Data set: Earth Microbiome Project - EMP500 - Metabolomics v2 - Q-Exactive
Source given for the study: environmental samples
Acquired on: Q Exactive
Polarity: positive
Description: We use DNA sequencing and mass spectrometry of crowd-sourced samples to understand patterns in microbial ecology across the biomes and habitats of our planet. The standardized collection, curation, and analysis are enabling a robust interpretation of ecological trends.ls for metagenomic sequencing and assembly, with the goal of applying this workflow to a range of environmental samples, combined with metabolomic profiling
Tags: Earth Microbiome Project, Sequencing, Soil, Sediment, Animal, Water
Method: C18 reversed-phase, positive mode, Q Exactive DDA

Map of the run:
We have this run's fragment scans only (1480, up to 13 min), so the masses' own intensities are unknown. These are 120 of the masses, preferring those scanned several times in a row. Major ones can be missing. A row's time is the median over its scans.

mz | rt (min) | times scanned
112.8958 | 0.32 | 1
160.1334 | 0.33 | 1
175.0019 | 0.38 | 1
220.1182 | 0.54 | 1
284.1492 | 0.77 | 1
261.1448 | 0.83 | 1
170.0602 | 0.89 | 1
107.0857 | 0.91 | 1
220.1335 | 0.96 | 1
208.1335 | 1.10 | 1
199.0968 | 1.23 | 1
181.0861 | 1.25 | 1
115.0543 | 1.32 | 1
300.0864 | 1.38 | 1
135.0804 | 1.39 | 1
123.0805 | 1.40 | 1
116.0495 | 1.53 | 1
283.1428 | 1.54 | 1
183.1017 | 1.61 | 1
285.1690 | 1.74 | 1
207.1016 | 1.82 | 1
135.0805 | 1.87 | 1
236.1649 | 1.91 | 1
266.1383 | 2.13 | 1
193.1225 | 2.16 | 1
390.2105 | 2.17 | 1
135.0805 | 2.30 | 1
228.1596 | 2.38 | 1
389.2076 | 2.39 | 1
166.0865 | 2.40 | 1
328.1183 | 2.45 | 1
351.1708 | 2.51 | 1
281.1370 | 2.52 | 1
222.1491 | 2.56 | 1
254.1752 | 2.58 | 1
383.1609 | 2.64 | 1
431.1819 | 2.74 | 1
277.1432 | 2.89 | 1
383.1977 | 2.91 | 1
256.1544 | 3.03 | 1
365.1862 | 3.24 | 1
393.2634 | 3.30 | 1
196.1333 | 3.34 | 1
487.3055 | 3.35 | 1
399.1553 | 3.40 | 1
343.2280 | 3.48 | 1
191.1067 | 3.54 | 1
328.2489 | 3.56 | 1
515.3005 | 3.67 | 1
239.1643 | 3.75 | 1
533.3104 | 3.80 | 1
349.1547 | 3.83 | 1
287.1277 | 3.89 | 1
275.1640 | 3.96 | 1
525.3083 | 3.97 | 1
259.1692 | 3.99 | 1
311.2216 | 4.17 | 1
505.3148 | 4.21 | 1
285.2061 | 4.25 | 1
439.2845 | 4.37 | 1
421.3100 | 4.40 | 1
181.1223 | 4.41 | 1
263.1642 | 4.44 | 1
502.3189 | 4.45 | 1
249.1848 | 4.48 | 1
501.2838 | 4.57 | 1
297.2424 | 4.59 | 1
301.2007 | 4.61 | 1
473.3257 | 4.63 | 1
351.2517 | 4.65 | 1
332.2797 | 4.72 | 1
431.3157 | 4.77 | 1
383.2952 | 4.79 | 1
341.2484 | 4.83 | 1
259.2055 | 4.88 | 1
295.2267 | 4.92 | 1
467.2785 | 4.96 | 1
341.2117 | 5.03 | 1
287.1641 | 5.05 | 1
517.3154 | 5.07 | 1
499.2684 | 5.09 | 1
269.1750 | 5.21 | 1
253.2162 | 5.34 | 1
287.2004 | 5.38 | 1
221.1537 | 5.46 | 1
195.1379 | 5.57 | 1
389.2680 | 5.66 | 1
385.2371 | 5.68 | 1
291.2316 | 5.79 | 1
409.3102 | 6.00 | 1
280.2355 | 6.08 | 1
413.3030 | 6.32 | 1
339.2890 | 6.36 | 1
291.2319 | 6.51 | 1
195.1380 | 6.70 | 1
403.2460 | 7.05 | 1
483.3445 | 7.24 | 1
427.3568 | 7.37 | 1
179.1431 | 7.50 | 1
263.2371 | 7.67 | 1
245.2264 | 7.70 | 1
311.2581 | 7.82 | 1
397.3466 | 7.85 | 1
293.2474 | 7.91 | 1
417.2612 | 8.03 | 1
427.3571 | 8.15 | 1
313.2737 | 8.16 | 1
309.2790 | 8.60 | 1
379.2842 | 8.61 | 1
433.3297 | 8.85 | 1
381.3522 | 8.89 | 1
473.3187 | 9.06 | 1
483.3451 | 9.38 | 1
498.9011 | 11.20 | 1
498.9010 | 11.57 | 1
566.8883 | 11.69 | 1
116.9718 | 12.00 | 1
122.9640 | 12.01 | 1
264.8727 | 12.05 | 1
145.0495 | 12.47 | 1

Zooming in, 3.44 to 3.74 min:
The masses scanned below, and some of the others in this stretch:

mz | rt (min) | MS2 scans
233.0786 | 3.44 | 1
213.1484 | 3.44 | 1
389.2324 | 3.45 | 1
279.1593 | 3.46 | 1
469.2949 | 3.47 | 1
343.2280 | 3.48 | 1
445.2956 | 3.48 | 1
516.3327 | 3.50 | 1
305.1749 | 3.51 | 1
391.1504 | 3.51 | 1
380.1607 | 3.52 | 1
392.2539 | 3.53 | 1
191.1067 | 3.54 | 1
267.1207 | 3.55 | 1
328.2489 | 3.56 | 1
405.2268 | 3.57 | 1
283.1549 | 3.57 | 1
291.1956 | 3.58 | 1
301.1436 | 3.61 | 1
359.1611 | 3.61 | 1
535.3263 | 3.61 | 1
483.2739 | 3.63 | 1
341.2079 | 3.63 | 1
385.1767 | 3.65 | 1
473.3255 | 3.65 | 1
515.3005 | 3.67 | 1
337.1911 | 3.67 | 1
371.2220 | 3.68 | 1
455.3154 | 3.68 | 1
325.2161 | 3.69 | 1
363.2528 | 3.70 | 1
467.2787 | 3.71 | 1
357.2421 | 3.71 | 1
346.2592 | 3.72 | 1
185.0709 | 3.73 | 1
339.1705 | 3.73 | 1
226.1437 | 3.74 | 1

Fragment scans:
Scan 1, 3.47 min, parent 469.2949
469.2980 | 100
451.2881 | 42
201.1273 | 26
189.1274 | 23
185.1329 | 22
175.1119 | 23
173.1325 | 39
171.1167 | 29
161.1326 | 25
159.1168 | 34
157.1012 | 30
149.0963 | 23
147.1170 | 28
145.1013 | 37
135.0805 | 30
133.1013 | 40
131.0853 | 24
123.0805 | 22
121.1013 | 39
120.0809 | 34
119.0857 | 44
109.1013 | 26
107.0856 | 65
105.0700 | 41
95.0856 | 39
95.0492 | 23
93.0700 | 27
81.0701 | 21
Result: Small ions: 171.1167 C13H15+, 149.0963 C10H13O+, 120.0809 C8H10N+, 119.0857 C9H11+, 109.1013 C8H13+, 107.0856 C8H11+, 105.0700 C8H9+, 95.0856 C7H11+, 95.0492 C6H7O+, 93.0700 C7H9+, 81.0701 C6H9+. Commonly read as 120.0809 (phenylalanine immonium), though other structures fit. Formula: undetermined. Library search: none.

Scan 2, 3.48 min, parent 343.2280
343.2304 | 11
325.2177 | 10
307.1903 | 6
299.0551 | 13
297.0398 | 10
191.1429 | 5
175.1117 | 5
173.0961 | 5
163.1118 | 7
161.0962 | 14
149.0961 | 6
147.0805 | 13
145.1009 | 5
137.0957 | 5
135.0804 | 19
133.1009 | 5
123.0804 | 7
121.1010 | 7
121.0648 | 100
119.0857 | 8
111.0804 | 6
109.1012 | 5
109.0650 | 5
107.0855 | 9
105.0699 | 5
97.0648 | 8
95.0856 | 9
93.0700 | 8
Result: Ion formula C22H31O3+; adduct and structure open. (p = 0.92).
Assigned peaks:
- 93.0700 C7H9+
- 95.0856 C7H11+
- 97.0648 C6H9O+
- 105.0699 C8H9+
- 107.0855 C8H11+
- 109.0650 C7H9O+
- 109.1012 C8H13+
- 111.0804 C7H11O+
- 119.0857 C9H11+
- 121.0648 C8H9O+
- 137.0957 C9H13O+
- 147.0805 C10H11O+
- 149.0961 C10H13O+
- 161.0962 C11H13O+
- 163.1118 C11H15O+
- 173.0961 C12H13O+
- 175.1117 C12H15O+
- 191.1429 C13H19O+
- 343.2304 precursor

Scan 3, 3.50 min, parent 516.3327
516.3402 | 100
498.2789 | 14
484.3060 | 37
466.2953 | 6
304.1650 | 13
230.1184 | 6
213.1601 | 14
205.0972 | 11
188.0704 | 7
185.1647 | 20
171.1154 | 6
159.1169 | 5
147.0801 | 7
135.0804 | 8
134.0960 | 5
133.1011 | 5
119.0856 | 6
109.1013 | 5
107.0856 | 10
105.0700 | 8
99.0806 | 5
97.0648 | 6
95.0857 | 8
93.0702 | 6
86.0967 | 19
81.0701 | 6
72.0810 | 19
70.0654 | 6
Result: Losses from the precursor: CH4O to 484.3060. Small ions: 134.0960 C9H12N+, 119.0856 C9H11+, 109.1013 C8H13+, 107.0856 C8H11+, 105.0700 C8H9+, 99.0806 C6H11O+, 97.0648 C6H9O+, 95.0857 C7H11+, 93.0702 C7H9+, 86.0967 C5H12N+, 81.0701 C6H9+, 72.0810 C4H10N+, 70.0654 C4H8N+. Commonly read as 86.0967 (leucine or isoleucine immonium), 70.0654 (proline immonium), though other structures fit. Formula: undetermined. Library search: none.

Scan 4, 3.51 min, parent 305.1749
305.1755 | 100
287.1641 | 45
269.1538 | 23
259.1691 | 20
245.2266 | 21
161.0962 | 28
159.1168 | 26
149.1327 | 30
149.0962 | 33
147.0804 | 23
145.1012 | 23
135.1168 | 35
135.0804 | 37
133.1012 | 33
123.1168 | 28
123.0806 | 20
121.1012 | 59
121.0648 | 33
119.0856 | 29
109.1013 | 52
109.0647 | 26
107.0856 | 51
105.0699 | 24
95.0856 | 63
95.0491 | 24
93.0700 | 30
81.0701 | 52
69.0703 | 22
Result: Ion formula C18H25O4+; adduct and structure open. (p = 0.98).
Assigned peaks:
- 69.0703 C5H9+
- 81.0701 C6H9+
- 93.0700 C7H9+
- 95.0491 C6H7O+
- 95.0856 C7H11+
- 105.0699 C8H9+
- 107.0856 C8H11+
- 109.0647 C7H9O+
- 109.1013 C8H13+
- 119.0856 C9H11+
- 121.0648 C8H9O+
- 147.0804 C10H11O+
- 149.0962 C10H13O+
- 149.1327 C11H17+
- 161.0962 C11H13O+
- 259.1691 C17H23O2+
- 269.1538 C18H21O2+
- 287.1641 C18H23O3+
- 305.1755 precursor

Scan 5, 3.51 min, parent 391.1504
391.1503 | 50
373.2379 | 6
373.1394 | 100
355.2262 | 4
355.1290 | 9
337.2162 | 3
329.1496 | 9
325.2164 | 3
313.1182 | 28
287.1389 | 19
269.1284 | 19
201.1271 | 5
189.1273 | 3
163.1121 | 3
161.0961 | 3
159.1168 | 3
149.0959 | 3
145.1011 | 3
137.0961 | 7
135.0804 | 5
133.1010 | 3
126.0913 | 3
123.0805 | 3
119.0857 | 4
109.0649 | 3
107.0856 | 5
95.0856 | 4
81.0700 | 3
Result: Ion C19H23N2O7+, likely [M+H]+ of C19H22N2O7; structure open. (p = 0.81).
Possible structures for C19H22N2O7 [M+H]+ (probability):
- Cc1c(C=O)[nH]c(Cc2[nH]c(C(=O)O)c(C)c2CCC(=O)O)c1CCC(=O)O: 0.28
- none of these: 0.72
Assigned peaks:
- 95.0856 C7H11+
- 107.0856 C8H11+
- 119.0857 C9H11+
- 137.0961 C9H13O+
- 201.1271 C14H17O+
- 269.1284 C16H17N2O2+
- 287.1389 C16H19N2O3+
- 313.1182 C17H17N2O4+
- 329.1496 C18H21N2O4+
- 355.1290 C19H19N2O5+
- 373.1394 C19H21N2O6+
- 391.1503 precursor

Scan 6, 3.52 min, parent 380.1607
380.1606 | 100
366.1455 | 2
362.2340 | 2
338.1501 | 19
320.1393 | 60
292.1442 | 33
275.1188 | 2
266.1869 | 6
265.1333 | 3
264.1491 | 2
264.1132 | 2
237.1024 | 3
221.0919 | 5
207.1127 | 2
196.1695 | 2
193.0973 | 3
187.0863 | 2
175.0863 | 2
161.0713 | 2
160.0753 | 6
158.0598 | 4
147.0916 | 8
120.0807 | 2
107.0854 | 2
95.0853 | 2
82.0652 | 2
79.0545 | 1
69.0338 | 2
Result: Ion C21H22N3O4+, likely [M+H]+ of C21H21N3O4; structure open. (p = 0.92).
Assigned peaks:
- 107.0854 C8H11+
- 147.0916 C9H11N2+
- 158.0598 C10H8NO+
- 160.0753 C10H10NO+
- 193.0973 C10H13N2O2+
- 221.0919 C11H13N2O3+
- 237.1024 C15H13N2O+
- 264.1491 C17H18N3+
- 265.1333 C17H17N2O+
- 292.1442 C18H18N3O+
- 320.1393 C19H18N3O2+
- 338.1501 C19H20N3O3+
- 380.1606 precursor

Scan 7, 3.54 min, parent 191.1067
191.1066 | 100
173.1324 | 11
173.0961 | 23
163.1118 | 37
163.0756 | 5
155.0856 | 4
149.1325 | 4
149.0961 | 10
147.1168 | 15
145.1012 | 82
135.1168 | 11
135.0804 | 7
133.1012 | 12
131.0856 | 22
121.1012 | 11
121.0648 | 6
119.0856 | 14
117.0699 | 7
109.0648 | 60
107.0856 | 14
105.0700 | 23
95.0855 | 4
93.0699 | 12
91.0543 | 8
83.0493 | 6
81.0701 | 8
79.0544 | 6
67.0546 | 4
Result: Ion formula C12H15O2+; adduct and structure open. (p = 1.00).
Assigned peaks:
- 67.0546 C5H7+
- 79.0544 C6H7+
- 81.0701 C6H9+
- 83.0493 C5H7O+
- 91.0543 C7H7+
- 93.0699 C7H9+
- 95.0855 C7H11+
- 105.0700 C8H9+
- 107.0856 C8H11+
- 109.0648 C7H9O+
- 117.0699 C9H9+
- 119.0856 C9H11+
- 121.0648 C8H9O+
- 149.0961 C10H13O+
- 155.0856 C12H11+
- 163.0756 C10H11O2+
- 163.1118 C11H15O+
- 173.0961 C12H13O+
- 191.1066 precursor

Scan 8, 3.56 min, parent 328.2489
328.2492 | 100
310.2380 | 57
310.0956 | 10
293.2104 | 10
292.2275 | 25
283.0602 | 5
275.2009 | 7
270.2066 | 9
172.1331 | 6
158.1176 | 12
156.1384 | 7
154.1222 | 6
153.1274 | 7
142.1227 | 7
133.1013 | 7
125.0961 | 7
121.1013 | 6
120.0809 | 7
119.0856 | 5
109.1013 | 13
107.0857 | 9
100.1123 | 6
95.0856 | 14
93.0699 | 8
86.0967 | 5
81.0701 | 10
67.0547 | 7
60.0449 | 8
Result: Ion formula C18H34NO4+; adduct and structure open. (p = 0.97).
Assigned peaks:
- 60.0449 C2H6NO+
- 67.0547 C5H7+
- 81.0701 C6H9+
- 86.0967 C5H12N+
- 93.0699 C7H9+
- 95.0856 C7H11+
- 100.1123 C6H14N+
- 107.0857 C8H11+
- 109.1013 C8H13+
- 119.0856 C9H11+
- 120.0809 C8H10N+
- 125.0961 C8H13O+
- 142.1227 C8H16NO+
- 153.1274 C10H17O+
- 154.1222 C9H16NO+
- 156.1384 C9H18NO+
- 158.1176 C8H16NO2+
- 172.1331 C9H18NO2+
- 270.2066 C15H28NO3+
- 275.2009 C18H27O2+
- 292.2275 C18H30NO2+
- 293.2104 C18H29O3+
- 310.2380 C18H32NO3+
- 328.2492 precursor

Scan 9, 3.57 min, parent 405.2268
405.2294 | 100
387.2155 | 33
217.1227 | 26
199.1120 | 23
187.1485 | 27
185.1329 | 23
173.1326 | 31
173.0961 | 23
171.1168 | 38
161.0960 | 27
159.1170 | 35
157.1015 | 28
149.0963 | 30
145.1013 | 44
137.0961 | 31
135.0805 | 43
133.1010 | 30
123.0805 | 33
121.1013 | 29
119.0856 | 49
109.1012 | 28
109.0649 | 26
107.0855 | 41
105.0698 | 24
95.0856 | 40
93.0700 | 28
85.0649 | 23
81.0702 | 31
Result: Ion formula C23H33O6+; adduct and structure open. (p = 1.00).
Assigned peaks:
- 81.0702 C6H9+
- 85.0649 C5H9O+
- 93.0700 C7H9+
- 95.0856 C7H11+
- 105.0698 C8H9+
- 107.0855 C8H11+
- 109.0649 C7H9O+
- 109.1012 C8H13+
- 119.0856 C9H11+
- 137.0961 C9H13O+
- 149.0963 C10H13O+
- 161.0960 C11H13O+
- 171.1168 C13H15+
- 173.0961 C12H13O+
- 185.1329 C14H17+
- 187.1485 C14H19+
- 199.1120 C14H15O+
- 217.1227 C14H17O2+
- 387.2155 C23H31O5+
- 405.2294 precursor

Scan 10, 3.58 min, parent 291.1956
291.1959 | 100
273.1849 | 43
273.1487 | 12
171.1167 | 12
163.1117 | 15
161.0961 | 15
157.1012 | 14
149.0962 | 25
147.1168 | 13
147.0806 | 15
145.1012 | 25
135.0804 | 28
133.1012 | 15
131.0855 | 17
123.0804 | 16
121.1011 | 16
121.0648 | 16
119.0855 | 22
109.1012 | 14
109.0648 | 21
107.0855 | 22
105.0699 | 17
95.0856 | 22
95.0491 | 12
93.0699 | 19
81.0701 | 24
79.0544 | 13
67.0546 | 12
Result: Ion formula C18H27O3+; adduct and structure open. (p = 1.00).
Assigned peaks:
- 67.0546 C5H7+
- 79.0544 C6H7+
- 81.0701 C6H9+
- 93.0699 C7H9+
- 95.0491 C6H7O+
- 95.0856 C7H11+
- 105.0699 C8H9+
- 107.0855 C8H11+
- 109.0648 C7H9O+
- 109.1012 C8H13+
- 119.0855 C9H11+
- 121.0648 C8H9O+
- 147.0806 C10H11O+
- 149.0962 C10H13O+
- 161.0961 C11H13O+
- 163.1117 C11H15O+
- 171.1167 C13H15+
- 273.1849 C18H25O2+
- 291.1959 precursor

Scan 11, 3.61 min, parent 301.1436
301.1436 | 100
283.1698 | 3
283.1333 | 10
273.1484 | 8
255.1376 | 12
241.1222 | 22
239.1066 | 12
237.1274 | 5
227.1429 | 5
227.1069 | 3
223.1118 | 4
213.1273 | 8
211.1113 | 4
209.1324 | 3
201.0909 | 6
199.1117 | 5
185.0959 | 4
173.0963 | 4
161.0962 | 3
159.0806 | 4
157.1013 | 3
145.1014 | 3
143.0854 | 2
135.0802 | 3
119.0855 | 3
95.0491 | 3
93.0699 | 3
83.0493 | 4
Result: Ion formula C18H21O4+; adduct and structure open. (p = 0.99).
Assigned peaks:
- 83.0493 C5H7O+
- 93.0699 C7H9+
- 95.0491 C6H7O+
- 119.0855 C9H11+
- 143.0854 C11H11+
- 159.0806 C11H11O+
- 161.0962 C11H13O+
- 173.0963 C12H13O+
- 185.0959 C13H13O+
- 199.1117 C14H15O+
- 201.0909 C13H13O2+
- 209.1324 C16H17+
- 211.1113 C15H15O+
- 213.1273 C15H17O+
- 223.1118 C16H15O+
- 227.1069 C15H15O2+
- 227.1429 C16H19O+
- 237.1274 C17H17O+
- 239.1066 C16H15O2+
- 241.1222 C16H17O2+
- 255.1376 C17H19O2+
- 273.1484 C17H21O3+
- 283.1333 C18H19O3+
- 301.1436 precursor

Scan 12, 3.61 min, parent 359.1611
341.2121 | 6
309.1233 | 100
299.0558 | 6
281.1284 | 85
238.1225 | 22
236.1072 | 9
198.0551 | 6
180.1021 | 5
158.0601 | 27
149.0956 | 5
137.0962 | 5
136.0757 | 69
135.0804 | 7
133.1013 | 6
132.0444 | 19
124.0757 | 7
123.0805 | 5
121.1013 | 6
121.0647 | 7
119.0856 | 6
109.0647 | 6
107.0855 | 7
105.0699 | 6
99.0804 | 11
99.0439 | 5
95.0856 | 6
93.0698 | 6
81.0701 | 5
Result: Small ions: 137.0962 C9H13O+, 136.0757 C8H10NO+, 124.0757 C7H10NO+, 121.0647 C8H9O+, 119.0856 C9H11+, 109.0647 C7H9O+, 107.0855 C8H11+, 105.0699 C8H9+, 99.0804 C6H11O+, 95.0856 C7H11+, 93.0698 C7H9+. Commonly read as 136.0757 (tyrosine immonium), though other structures fit. Tentative formulas, best first: C19H23N2O5+, score 0.15. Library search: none.

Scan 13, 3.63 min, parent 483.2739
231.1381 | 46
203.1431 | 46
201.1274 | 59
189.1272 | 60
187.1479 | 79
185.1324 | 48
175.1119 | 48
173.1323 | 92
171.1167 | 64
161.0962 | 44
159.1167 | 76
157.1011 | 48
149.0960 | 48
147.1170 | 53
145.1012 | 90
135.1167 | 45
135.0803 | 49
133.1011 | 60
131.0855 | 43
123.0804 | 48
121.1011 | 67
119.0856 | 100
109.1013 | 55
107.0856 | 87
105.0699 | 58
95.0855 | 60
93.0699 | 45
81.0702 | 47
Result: Ion formula probably C29H39O6+. (p = 0.61).
Assigned peaks:
- 81.0702 C6H9+
- 93.0699 C7H9+
- 95.0855 C7H11+
- 105.0699 C8H9+
- 107.0856 C8H11+
- 109.1013 C8H13+
- 119.0856 C9H11+
- 149.0960 C10H13O+
- 161.0962 C11H13O+
- 171.1167 C13H15+
- 175.1119 C12H15O+
- 185.1324 C14H17+
- 187.1479 C14H19+
- 189.1272 C13H17O+
- 201.1274 C14H17O+
- 203.1431 C14H19O+
- 231.1381 C15H19O2+

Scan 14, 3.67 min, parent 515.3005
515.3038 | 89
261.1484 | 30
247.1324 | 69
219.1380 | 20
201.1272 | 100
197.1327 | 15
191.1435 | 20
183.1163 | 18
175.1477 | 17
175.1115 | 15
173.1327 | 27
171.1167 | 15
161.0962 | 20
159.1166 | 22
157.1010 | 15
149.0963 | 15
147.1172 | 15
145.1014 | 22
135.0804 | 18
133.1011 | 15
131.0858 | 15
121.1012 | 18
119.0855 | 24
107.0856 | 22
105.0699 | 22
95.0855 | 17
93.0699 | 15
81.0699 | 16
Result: Tentative formulas, best first: C30H43O7+, score 0.88. Top candidate: [M+H]+ of C30H42O7. Assuming C30H43O7+: fragments: 261.1484 C16H21O3+, 247.1324 C15H19O3+, 219.1380 C14H19O2+, 201.1272 C14H17O+, 197.1327 C15H17+, 191.1435 C13H19O+, 183.1163 C14H15+, 175.1477 C13H19+, 175.1115 C12H15O+, 171.1167 C13H15+, 161.0962 C11H13O+, 149.0963 C10H13O+, 119.0855 C9H11+, 107.0856 C8H11+, 105.0699 C8H9+, 95.0855 C7H11+, 93.0699 C7H9+, 81.0699 C6H9+. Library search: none. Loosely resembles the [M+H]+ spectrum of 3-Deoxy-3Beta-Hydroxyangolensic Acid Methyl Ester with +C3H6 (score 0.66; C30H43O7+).

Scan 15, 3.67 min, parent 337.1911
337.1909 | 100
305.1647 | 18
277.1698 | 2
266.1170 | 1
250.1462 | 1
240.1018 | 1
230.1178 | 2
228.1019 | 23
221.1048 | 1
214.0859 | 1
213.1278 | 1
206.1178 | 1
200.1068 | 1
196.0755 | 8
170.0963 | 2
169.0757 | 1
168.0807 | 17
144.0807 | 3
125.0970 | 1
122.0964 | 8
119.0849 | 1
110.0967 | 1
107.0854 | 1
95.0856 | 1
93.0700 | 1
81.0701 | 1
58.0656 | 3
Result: Ion formula C21H25N2O2+; adduct and structure open. (p = 1.00).
Assigned peaks:
- 58.0656 C3H8N+
- 110.0967 C7H12N+
- 122.0964 C8H12N+
- 144.0807 C10H10N+
- 168.0807 C12H10N+
- 170.0963 C12H12N+
- 196.0755 C13H10NO+
- 214.0859 C13H12NO2+
- 228.1019 C14H14NO2+
- 230.1178 C14H16NO2+
- 277.1698 C19H21N2+
- 305.1647 C20H21N2O+
- 337.1909 precursor

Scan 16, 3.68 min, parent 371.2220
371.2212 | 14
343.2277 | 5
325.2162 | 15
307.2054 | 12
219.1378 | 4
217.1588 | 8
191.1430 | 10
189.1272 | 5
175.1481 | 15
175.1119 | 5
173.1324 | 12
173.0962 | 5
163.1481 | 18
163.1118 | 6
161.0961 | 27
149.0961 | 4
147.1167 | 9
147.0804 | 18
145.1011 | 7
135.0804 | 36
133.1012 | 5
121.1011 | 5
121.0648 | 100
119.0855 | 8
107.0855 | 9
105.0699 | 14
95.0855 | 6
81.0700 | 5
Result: Ion formula C23H31O4+; adduct and structure open. (p = 0.99).
Assigned peaks:
- 81.0700 C6H9+
- 95.0855 C7H11+
- 105.0699 C8H9+
- 107.0855 C8H11+
- 119.0855 C9H11+
- 121.0648 C8H9O+
- 147.0804 C10H11O+
- 149.0961 C10H13O+
- 161.0961 C11H13O+
- 163.1118 C11H15O+
- 163.1481 C12H19+
- 173.0962 C12H13O+
- 175.1119 C12H15O+
- 175.1481 C13H19+
- 189.1272 C13H17O+
- 191.1430 C13H19O+
- 217.1588 C15H21O+
- 219.1378 C14H19O2+
- 307.2054 C22H27O+
- 325.2162 C22H29O2+
- 343.2277 C22H31O3+
- 371.2212 precursor

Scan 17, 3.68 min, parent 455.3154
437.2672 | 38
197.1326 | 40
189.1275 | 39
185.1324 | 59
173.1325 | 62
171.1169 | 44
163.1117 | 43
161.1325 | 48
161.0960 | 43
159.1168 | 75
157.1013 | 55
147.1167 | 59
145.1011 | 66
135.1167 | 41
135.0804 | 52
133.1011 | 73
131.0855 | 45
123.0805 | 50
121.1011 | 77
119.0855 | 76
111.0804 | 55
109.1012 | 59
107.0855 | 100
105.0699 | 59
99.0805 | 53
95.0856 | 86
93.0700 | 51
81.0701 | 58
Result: Ion formula C29H43O4+; adduct and structure open. (p = 1.00).
Assigned peaks:
- 81.0701 C6H9+
- 93.0700 C7H9+
- 95.0856 C7H11+
- 99.0805 C6H11O+
- 105.0699 C8H9+
- 107.0855 C8H11+
- 109.1012 C8H13+
- 111.0804 C7H11O+
- 119.0855 C9H11+
- 161.0960 C11H13O+
- 163.1117 C11H15O+
- 171.1169 C13H15+
- 185.1324 C14H17+
- 189.1275 C13H17O+
- 197.1326 C15H17+

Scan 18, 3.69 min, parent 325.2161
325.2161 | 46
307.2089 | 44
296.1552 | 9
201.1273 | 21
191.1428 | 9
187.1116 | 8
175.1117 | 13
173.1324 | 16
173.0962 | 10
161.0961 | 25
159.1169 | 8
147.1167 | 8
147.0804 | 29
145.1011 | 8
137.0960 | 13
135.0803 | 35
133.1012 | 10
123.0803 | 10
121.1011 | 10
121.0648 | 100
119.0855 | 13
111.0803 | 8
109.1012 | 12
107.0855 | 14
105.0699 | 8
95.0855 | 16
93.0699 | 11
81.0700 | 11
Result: Ion formula C22H29O2+; adduct and structure open. (p = 0.99).
Possible structures for C22H28O2 [M+H]+ (probability):
- CC12C=CC(=O)C=C1CCC1C2CCC2(C)C1CCC21CCC1=O: 0.07
- C#CC1(O)CCC2C3CCc4cc(OC)ccc4C3C(C)CC21C: 0.03
- C=C1CC2C(C)(CCC3(C)C(=O)CCC23C)C2(C)C=CC(=O)C=C12: 0.03
- none of these: 0.87
Assigned peaks:
- 81.0700 C6H9+
- 93.0699 C7H9+
- 95.0855 C7H11+
- 105.0699 C8H9+
- 107.0855 C8H11+
- 109.1012 C8H13+
- 111.0803 C7H11O+
- 119.0855 C9H11+
- 121.0648 C8H9O+
- 137.0960 C9H13O+
- 147.0804 C10H11O+
- 161.0961 C11H13O+
- 173.0962 C12H13O+
- 175.1117 C12H15O+
- 187.1116 C13H15O+
- 191.1428 C13H19O+
- 201.1273 C14H17O+
- 325.2161 precursor

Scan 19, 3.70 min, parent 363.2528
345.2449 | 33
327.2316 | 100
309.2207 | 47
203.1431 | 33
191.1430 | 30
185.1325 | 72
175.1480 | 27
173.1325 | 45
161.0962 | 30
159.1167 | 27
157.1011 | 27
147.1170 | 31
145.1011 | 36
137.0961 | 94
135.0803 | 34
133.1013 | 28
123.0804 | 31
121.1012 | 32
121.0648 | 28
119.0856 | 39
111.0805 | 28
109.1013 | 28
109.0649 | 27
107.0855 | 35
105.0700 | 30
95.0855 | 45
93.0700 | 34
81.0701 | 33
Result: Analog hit: Oxandrolone | CC12COC(=O)CC1CCC1C2CCC2(C)C1CCC2(C)O | [M+H]+ | delta +56.0262 | +C3H4O. Likely C22H34O4, observed as [M+H]+. Treat the relationship as a lead only.
Assigned peaks:
- 81.0701 C6H9+
- 93.0700 C7H9+
- 95.0855 C7H11+
- 105.0700 C8H9+
- 107.0855 C8H11+
- 109.1013 C8H13+
- 111.0805 C7H11O+
- 119.0856 C9H11+
- 121.0648 C8H9O+
- 137.0961 C9H13O+
- 161.0962 C11H13O+
- 175.1480 C13H19+
- 185.1325 C14H17+
- 191.1430 C13H19O+
- 203.1431 C14H19O+
- 309.2207 C22H29O+
- 327.2316 C22H31O2+

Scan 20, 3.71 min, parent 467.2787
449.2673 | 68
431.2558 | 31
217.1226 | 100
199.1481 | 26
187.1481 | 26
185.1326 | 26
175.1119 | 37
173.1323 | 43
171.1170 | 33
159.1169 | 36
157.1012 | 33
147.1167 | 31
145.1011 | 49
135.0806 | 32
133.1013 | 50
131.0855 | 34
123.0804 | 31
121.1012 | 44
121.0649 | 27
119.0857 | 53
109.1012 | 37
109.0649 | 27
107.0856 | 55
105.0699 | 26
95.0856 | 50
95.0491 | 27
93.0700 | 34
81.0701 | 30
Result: Ion formula C29H39O5+; adduct and structure open. (p = 0.94).
Assigned peaks:
- 81.0701 C6H9+
- 93.0700 C7H9+
- 95.0491 C6H7O+
- 95.0856 C7H11+
- 105.0699 C8H9+
- 107.0856 C8H11+
- 109.0649 C7H9O+
- 109.1012 C8H13+
- 119.0857 C9H11+
- 121.0649 C8H9O+
- 171.1170 C13H15+
- 175.1119 C12H15O+
- 185.1326 C14H17+
- 187.1481 C14H19+
- 199.1481 C15H19+
- 217.1226 C14H17O2+
- 449.2673 C29H37O4+

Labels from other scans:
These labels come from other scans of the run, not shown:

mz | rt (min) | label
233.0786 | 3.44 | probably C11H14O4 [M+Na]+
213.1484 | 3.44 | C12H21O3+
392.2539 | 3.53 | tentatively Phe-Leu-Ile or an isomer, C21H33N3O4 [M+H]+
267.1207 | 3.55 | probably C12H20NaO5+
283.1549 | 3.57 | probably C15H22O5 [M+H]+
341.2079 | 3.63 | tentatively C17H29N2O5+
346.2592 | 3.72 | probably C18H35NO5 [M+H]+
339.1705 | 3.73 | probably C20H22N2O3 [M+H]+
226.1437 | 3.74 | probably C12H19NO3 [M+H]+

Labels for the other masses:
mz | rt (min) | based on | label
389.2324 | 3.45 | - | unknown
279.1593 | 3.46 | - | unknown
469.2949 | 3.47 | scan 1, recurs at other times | unknown (perhaps background, or a peak's tail)
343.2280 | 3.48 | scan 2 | C22H31O3+
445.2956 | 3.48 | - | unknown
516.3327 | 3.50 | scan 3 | unknown
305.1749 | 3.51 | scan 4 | C18H25O4+
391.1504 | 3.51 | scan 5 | probably C19H22N2O7 [M+H]+
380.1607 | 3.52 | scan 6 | probably C21H21N3O4 [M+H]+
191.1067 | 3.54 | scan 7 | C12H15O2+
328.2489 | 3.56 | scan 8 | C18H34NO4+
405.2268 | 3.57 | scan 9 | C23H33O6+
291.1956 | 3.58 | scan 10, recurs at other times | C18H27O3+ (perhaps background, or a peak's tail)
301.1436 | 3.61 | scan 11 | C18H21O4+
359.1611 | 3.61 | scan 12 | unknown
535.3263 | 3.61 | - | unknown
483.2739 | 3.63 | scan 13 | tentatively C29H39O6+
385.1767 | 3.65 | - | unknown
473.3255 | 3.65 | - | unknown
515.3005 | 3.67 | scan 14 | unknown
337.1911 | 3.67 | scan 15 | C21H25N2O2+
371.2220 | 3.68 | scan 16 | C23H31O4+
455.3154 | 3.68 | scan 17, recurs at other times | C29H43O4+ (perhaps background, or a peak's tail)
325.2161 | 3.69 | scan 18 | C22H29O2+
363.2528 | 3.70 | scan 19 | probably C22H34O4 [M+H]+
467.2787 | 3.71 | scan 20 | C29H39O5+
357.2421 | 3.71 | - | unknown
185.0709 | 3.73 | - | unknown